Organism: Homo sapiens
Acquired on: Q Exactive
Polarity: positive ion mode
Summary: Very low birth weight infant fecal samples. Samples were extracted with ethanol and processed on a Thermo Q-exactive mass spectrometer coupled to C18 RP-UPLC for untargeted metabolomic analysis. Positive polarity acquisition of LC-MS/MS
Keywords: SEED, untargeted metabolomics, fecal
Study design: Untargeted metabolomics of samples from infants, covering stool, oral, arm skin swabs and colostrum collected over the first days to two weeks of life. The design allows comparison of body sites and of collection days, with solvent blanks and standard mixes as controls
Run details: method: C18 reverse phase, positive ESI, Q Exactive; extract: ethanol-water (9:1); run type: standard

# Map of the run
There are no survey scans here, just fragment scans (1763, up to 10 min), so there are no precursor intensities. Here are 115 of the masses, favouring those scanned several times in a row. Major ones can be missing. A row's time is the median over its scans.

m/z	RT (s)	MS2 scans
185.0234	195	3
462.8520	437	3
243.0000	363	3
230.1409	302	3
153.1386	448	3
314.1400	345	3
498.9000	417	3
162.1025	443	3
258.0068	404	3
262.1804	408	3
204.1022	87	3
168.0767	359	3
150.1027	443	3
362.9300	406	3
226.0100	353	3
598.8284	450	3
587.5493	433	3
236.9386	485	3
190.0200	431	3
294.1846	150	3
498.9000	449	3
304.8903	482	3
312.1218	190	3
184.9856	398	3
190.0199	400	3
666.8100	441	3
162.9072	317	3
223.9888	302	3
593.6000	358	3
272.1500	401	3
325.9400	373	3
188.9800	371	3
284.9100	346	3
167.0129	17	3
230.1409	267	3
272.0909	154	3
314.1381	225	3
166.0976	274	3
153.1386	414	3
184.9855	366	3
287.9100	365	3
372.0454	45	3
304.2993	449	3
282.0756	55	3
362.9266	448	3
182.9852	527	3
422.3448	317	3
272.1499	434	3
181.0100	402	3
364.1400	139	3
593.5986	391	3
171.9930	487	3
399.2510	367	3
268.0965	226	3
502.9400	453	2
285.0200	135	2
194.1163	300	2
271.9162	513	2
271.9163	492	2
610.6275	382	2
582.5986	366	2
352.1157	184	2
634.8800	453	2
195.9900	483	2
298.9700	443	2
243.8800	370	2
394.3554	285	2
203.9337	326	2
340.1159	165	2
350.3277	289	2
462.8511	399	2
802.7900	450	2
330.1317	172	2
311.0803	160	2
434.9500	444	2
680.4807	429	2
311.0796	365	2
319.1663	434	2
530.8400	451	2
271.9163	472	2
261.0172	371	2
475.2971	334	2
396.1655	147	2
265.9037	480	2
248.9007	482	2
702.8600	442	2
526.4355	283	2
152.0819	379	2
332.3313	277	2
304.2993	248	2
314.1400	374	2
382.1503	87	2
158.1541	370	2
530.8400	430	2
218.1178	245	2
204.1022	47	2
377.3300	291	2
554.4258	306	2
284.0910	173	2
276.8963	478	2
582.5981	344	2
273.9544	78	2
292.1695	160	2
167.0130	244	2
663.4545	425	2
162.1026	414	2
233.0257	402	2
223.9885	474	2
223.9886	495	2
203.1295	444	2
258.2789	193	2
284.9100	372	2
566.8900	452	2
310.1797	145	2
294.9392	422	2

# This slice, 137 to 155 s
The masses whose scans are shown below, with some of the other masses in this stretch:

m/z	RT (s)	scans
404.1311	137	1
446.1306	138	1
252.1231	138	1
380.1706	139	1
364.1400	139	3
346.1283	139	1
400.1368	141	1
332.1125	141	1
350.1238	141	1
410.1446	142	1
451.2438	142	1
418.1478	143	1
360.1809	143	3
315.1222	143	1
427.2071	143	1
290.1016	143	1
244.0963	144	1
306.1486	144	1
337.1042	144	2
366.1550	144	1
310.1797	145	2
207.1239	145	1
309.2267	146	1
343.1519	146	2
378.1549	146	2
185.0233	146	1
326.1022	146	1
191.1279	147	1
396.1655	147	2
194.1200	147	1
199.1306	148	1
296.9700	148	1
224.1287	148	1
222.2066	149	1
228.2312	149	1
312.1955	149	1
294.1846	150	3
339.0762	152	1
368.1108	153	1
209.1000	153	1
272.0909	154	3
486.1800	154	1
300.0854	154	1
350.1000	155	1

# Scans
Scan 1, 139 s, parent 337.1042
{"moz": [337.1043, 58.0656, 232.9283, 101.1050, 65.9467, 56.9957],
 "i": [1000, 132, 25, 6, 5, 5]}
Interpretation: Small ions: 58.0656 C3H8N+. Tentative formulas, best first: C15H17N2O7+, score 0.09.

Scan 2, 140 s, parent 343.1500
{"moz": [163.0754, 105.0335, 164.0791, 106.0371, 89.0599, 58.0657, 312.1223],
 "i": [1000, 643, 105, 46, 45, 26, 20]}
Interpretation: Tentatively Di(propylene glycol) dibenzoate, CC(COCC(C)OC(=O)c1ccccc1)OC(=O)c1ccccc1 (C20H22O5, [M+H]+). (p = 0.61). Class: Benzene and substituted derivatives.
Structure candidates for C20H22O5 [M+H]+, most likely first:
  Di(propylene glycol) dibenzoate, CC(COCC(C)OC(=O)c1ccccc1)OC(=O)c1ccccc1 (61%)
  2-(2-benzoyloxypropoxy)propyl benzoate, CC(COC(=O)c1ccccc1)OCC(C)OC(=O)c1ccccc1 (11%)
  3-(3-benzoyloxypropoxy)propyl benzoate, O=C(OCCCOCCCOC(=O)c1ccccc1)c1ccccc1 (10%)
  2-(1-benzoyloxypropan-2-yloxy)propyl benzoate, CC(COC(=O)c1ccccc1)OC(C)COC(=O)c1ccccc1 (9%)
  other (9%)
Fragment ions:
  105.0335 C7H5O+
  163.0754 C10H11O2+

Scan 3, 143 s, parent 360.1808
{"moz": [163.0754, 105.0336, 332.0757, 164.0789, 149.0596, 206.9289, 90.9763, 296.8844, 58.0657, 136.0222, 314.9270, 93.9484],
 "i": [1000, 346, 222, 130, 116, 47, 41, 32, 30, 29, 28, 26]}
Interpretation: Tentatively Di(propylene glycol) dibenzoate, CC(COCC(C)OC(=O)c1ccccc1)OC(=O)c1ccccc1 (C20H22O5, [M+NH4]+). (p = 0.61). Class: Benzene and substituted derivatives.
Structure candidates for C20H22O5 [M+NH4]+, most likely first:
  Di(propylene glycol) dibenzoate, CC(COCC(C)OC(=O)c1ccccc1)OC(=O)c1ccccc1 (61%)
  2-(2-benzoyloxypropoxy)propyl benzoate, CC(COC(=O)c1ccccc1)OCC(C)OC(=O)c1ccccc1 (14%)
  2-(1-benzoyloxypropan-2-yloxy)propyl benzoate, CC(COC(=O)c1ccccc1)OC(C)COC(=O)c1ccccc1 (6%)
  3-(3-benzoyloxypropoxy)propyl benzoate, O=C(OCCCOCCCOC(=O)c1ccccc1)c1ccccc1 (4%)
  other (15%)
Fragment ions:
  105.0336 C7H5O+
  149.0596 C9H9O2+
  163.0754 C10H11O2+

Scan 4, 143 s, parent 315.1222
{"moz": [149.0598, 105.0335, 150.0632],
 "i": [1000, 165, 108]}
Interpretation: [M+H]+ of C18H18O5, probably Diethylene glycol dibenzoate, O=C(OCCOCCOC(=O)c1ccccc1)c1ccccc1. (p = 0.84).
Structure candidates for C18H18O5 [M+H]+, most likely first:
  Diethylene glycol dibenzoate, O=C(OCCOCCOC(=O)c1ccccc1)c1ccccc1 (84%)
  other (16%)
Fragment ions:
  105.0335 C7H5O+ benzoyl
  149.0598 C9H9O2+

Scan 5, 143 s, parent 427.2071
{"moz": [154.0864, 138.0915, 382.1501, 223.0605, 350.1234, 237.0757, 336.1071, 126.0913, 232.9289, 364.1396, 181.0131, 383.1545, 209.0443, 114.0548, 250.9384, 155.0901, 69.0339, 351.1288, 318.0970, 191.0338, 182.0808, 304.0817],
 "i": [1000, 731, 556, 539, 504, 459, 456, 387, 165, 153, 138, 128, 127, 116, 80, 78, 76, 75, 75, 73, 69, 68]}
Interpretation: Mass differences fit C2H7N to 382.1501. Small ions: 114.0548 C5H8NO2+.

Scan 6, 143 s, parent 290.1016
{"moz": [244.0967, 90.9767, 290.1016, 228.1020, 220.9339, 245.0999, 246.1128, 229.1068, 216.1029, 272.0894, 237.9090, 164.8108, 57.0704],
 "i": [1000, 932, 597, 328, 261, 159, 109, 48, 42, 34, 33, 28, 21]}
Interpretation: Mass differences fit CO2 to 246.1128, CH2O2 to 244.0967.

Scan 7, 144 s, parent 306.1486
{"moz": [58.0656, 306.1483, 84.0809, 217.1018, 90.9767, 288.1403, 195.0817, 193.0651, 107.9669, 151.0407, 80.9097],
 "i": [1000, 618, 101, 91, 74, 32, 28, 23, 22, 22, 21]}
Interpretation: Best ion formula, uncertain: C20H20NO2+. (p = 0.57).
Fragment ions:
  58.0656 C3H8N+
  84.0809 C5H10N+
  217.1018 C17H13+ (loss of C3H7NO2)
  306.1483 precursor

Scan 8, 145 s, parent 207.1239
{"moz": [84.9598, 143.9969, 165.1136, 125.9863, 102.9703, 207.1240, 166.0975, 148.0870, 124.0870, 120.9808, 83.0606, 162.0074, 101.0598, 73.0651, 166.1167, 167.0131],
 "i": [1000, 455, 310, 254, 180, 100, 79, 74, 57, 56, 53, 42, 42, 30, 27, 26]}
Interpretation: Best ion formula, uncertain: C10H15N4O+. This spectrum alone may not be enough to confirm it. Some main peaks are unassigned, so the spectrum may be mixed.

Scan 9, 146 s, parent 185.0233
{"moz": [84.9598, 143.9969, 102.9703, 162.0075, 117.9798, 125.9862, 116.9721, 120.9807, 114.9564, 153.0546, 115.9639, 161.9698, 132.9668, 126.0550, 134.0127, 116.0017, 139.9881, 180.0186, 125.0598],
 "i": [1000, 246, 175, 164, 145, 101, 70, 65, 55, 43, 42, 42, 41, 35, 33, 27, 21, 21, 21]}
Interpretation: Reads as calcium adduct ion (CaC5H9N2O3+). (p = 0.93)

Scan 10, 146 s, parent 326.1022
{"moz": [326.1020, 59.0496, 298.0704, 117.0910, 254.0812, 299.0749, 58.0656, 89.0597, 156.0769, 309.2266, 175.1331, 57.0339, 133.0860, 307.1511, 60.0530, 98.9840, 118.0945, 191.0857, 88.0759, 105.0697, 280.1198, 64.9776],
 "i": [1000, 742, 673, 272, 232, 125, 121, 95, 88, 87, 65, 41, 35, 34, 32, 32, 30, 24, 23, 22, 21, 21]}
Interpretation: Likely formula C18H15NO5 ([M+H]+, ion C18H16NO5+). A better scan would help confirm this. (p = 0.74).
Fragment ions:
  57.0339 C3H5O+
  58.0656 C3H8N+
  59.0496 C3H7O+
  254.0812 C15H12NO3+ (loss of C3H4O2)
  298.0704 C16H12NO5+ (loss of C2H4)
  326.1020 precursor

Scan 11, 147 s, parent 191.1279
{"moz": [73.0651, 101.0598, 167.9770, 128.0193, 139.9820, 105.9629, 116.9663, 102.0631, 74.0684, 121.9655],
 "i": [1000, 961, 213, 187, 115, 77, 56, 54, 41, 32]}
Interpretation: Likely formula C9H18O4 ([M+H]+, ion C9H19O4+). (p = 0.87).
Structure candidates for C9H18O4 [M+H]+, most likely first:
  1-(1-methoxypropan-2-yloxy)propan-2-yl acetate, COCC(C)OCC(C)OC(C)=O (24%)
  other (76%)
Fragment ions:
  73.0651 C4H9O+
  101.0598 C5H9O2+ (loss of C4H10O2)

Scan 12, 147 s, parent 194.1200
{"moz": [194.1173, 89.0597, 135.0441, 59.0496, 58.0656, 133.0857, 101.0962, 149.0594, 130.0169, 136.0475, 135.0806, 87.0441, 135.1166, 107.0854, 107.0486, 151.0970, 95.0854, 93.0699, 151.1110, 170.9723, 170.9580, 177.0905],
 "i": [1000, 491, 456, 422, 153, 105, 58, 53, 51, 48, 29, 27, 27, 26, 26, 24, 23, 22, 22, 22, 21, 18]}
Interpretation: Likely formula C11H15NO2 ([M+H]+, ion C11H16NO2+). (p = 0.84).
Fragment ions:
  58.0656 C3H8N+
  59.0496 C3H7O+
  87.0441 C4H7O2+
  93.0699 C7H9+
  95.0854 C7H11+ (loss of C4H5NO2)
  101.0962 C6H13O+ (loss of C5H3NO)
  107.0486 C7H7O+ (loss of C4H9NO)
  107.0854 C8H11+ (loss of C3H5NO2)
  135.0441 C8H7O2+ (loss of C3H9N)
  135.0806 C9H11O+ (loss of C2H5NO)
  135.1166 C10H15+ (loss of CHNO2)
  149.0594 C9H9O2+ (loss of C2H7N)
  151.1110 C10H15O+ (loss of HNCO)
  194.1173 precursor

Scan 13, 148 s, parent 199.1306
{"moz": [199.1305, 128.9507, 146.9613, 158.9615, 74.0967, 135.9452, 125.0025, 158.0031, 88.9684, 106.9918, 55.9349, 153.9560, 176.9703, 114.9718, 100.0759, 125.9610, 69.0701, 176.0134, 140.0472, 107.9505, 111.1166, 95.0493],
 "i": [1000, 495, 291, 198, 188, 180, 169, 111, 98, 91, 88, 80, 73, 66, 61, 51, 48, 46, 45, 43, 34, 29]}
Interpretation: Small ions: 74.0967 C4H12N+.

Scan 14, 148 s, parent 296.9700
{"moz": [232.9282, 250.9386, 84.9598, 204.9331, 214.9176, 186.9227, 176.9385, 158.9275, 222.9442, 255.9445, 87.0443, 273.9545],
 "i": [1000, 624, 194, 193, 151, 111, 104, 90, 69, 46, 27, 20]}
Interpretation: Likely inorganic or metal-containing ion. (p = 0.80)

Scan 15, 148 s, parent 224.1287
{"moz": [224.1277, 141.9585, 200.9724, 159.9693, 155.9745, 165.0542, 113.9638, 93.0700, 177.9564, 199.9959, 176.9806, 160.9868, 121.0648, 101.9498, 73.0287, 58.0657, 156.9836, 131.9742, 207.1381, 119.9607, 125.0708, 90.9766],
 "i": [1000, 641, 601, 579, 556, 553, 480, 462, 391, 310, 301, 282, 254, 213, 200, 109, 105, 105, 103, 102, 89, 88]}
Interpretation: Best ion formula, uncertain: C12H18NO3+. A better scan would help confirm this. Some main peaks are unassigned, so the spectrum may be mixed.

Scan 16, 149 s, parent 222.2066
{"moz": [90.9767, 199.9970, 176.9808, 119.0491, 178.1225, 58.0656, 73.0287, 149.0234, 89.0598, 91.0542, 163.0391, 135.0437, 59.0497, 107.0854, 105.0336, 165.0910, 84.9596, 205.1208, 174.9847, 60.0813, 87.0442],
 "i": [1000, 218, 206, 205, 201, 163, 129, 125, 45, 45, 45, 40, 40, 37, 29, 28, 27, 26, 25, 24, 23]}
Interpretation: Unassigned.

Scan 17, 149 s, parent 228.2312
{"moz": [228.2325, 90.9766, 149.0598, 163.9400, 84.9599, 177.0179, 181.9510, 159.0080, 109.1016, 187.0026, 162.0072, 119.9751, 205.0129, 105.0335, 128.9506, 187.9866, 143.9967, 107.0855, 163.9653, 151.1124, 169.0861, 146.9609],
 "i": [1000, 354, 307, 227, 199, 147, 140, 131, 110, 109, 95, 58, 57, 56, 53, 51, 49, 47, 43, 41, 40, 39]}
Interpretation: Best ion formula, uncertain: C14H30NO+. A better scan would help confirm this. Some main peaks are unassigned, so the spectrum may be mixed.

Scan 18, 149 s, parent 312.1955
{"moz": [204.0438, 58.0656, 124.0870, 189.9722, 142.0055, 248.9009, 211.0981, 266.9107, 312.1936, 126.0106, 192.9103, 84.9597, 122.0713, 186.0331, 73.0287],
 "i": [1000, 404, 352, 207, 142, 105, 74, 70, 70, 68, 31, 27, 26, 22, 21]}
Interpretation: Best ion formula, uncertain: C20H26NO2+. Some main peaks are unassigned, so the spectrum may be mixed.

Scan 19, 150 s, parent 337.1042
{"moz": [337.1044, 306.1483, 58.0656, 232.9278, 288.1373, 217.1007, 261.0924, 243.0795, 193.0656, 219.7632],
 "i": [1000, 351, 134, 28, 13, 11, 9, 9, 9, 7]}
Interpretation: Ion formula C18H18NaO5+; adduct and structure open. A better scan would help confirm this.

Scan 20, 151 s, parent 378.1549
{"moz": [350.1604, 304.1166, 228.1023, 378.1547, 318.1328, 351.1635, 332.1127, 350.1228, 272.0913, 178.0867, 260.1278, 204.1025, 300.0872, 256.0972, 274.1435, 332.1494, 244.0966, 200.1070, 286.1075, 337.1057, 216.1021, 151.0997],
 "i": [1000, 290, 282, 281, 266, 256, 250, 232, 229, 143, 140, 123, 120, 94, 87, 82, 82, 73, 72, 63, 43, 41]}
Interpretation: Likely formula C19H23NO7 ([M+H]+, ion C19H24NO7+). (p = 0.89).
Fragment ions:
  178.0867 C10H12NO2+
  200.1070 C13H14NO+
  204.1025 C12H14NO2+
  216.1021 C13H14NO2+
  228.1023 C14H14NO2+
  244.0966 C14H14NO3+
  256.0972 C15H14NO3+
  260.1278 C15H18NO3+
  272.0913 C15H14NO4+
  274.1435 C16H20NO3+
  286.1075 C16H16NO4+ (loss of C3H8O3)
  300.0872 C16H14NO5+
  304.1166 C16H18NO5+ (loss of C3H6O2)
  318.1328 C17H20NO5+ (loss of C2H4O2)
  332.1127 C17H18NO6+ (loss of C2H6O)
  332.1494 C18H22NO5+ (loss of CH2O2)
  350.1228 C17H20NO7+ (loss of C2H4)
  350.1604 C18H24NO6+ (loss of CO)
  378.1547 precursor

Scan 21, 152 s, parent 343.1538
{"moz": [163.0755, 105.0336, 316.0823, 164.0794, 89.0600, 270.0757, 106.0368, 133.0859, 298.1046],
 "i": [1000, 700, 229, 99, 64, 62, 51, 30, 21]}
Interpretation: Tentatively Di(propylene glycol) dibenzoate, CC(COCC(C)OC(=O)c1ccccc1)OC(=O)c1ccccc1 (C20H22O5, [M+H]+). (p = 0.60). Class: Benzene and substituted derivatives.
Structure candidates for C20H22O5 [M+H]+, most likely first:
  Di(propylene glycol) dibenzoate, CC(COCC(C)OC(=O)c1ccccc1)OC(=O)c1ccccc1 (60%)
  2-(2-benzoyloxypropoxy)propyl benzoate, CC(COC(=O)c1ccccc1)OCC(C)OC(=O)c1ccccc1 (11%)
  3-(3-benzoyloxypropoxy)propyl benzoate, O=C(OCCCOCCCOC(=O)c1ccccc1)c1ccccc1 (10%)
  2-(1-benzoyloxypropan-2-yloxy)propyl benzoate, CC(COC(=O)c1ccccc1)OC(C)COC(=O)c1ccccc1 (9%)
  other (10%)
Fragment ions:
  105.0336 C7H5O+
  163.0755 C10H11O2+

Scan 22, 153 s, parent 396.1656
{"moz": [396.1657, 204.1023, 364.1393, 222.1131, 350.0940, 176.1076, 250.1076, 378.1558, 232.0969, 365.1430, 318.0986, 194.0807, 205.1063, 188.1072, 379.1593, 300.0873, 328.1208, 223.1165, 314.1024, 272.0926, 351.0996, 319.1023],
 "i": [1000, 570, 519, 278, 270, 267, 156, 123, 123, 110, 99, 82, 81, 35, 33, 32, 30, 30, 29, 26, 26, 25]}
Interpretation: Best ion formula, uncertain: C19H26NO8+. Another ion of the same compound would help confirm this. (p = 0.77).
Fragment ions:
  176.1076 C11H14NO+
  188.1072 C12H14NO+
  194.0807 C10H12NO3+
  204.1023 C12H14NO2+
  222.1131 C12H16NO3+
  232.0969 C13H14NO3+
  250.1076 C13H16NO4+
  300.0873 C16H14NO5+
  314.1024 C17H16NO5+
  318.0986 C16H16NO6+
  328.1208 C18H18NO5+
  364.1393 C18H22NO7+ (loss of CH4O)
  378.1558 C19H24NO7+ (loss of H2O)
  396.1657 precursor

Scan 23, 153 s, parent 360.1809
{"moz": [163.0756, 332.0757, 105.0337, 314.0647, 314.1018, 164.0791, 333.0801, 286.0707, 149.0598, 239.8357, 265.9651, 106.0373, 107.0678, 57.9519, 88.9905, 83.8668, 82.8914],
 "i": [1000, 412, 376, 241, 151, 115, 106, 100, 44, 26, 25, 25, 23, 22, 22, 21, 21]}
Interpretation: Likely formula C20H22O5 ([M+NH4]+, ion C20H26NO5+). (p = 0.85). Class: Benzene and substituted derivatives.
Structure candidates for C20H22O5 [M+NH4]+, most likely first:
  Di(propylene glycol) dibenzoate, CC(COCC(C)OC(=O)c1ccccc1)OC(=O)c1ccccc1 (27%)
  3-(3-benzoyloxypropoxy)propyl benzoate, O=C(OCCCOCCCOC(=O)c1ccccc1)c1ccccc1 (14%)
  2-(2-benzoyloxypropoxy)propyl benzoate, CC(COC(=O)c1ccccc1)OCC(C)OC(=O)c1ccccc1 (13%)
  2-(1-benzoyloxypropan-2-yloxy)propyl benzoate, CC(COC(=O)c1ccccc1)OC(C)COC(=O)c1ccccc1 (6%)
  1-(1-benzoyloxypropoxy)propyl benzoate, CCC(OC(=O)c1ccccc1)OC(CC)OC(=O)c1ccccc1 (4%)
  other (36%)
Fragment ions:
  105.0337 C7H5O+
  149.0598 C9H9O2+
  163.0756 C10H11O2+

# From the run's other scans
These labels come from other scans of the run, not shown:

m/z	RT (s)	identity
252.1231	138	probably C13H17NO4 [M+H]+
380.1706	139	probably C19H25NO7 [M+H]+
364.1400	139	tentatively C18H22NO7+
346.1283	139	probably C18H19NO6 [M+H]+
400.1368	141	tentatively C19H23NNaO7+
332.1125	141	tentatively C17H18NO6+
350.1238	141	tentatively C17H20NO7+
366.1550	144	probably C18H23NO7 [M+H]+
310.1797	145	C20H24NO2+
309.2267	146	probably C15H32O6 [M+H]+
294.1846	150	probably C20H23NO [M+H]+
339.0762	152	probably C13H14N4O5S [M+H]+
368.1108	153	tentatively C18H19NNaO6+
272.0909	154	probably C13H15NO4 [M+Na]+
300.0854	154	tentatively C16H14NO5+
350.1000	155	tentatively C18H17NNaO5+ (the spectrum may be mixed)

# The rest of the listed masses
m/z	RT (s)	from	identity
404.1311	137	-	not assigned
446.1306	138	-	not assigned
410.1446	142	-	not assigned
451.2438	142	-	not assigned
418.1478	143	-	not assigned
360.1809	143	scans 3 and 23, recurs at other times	tentatively Di(propylene glycol) dibenzoate, C20H22O5 [M+NH4]+, usually a lab contaminant (perhaps background, or a peak's tail)
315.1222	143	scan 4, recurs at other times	likely Diethylene glycol dibenzoate, C18H18O5 [M+H]+, usually a lab contaminant (perhaps background, or a peak's tail)
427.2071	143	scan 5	not assigned
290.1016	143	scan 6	not assigned
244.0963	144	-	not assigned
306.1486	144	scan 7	tentatively C20H20NO2+
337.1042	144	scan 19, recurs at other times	probably C18H18NaO5+ (perhaps background, or a peak's tail)
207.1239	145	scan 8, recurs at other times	tentatively C10H15N4O+ (the spectrum may be mixed) (perhaps background, or a peak's tail)
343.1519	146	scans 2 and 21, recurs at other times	tentatively Di(propylene glycol) dibenzoate, C20H22O5 [M+H]+, usually a lab contaminant (perhaps background, or a peak's tail)
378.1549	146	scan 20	probably C19H23NO7 [M+H]+
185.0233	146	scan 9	probably a calcium adduct ion
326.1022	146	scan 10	probably C18H15NO5 [M+H]+
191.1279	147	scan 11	probably C9H18O4 [M+H]+
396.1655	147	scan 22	tentatively C19H26NO8+
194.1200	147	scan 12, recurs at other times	probably C11H15NO2 [M+H]+ (perhaps background, or a peak's tail)
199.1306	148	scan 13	not assigned
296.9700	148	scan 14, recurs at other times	probably an inorganic or metal-containing ion (perhaps background, or a peak's tail)
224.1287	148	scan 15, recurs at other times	tentatively C12H18NO3+ (the spectrum may be mixed) (perhaps background, or a peak's tail)
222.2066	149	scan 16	not assigned
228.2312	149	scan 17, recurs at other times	tentatively C14H30NO+ (the spectrum may be mixed) (perhaps background, or a peak's tail)
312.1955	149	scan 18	tentatively C20H26NO2+ (the spectrum may be mixed)
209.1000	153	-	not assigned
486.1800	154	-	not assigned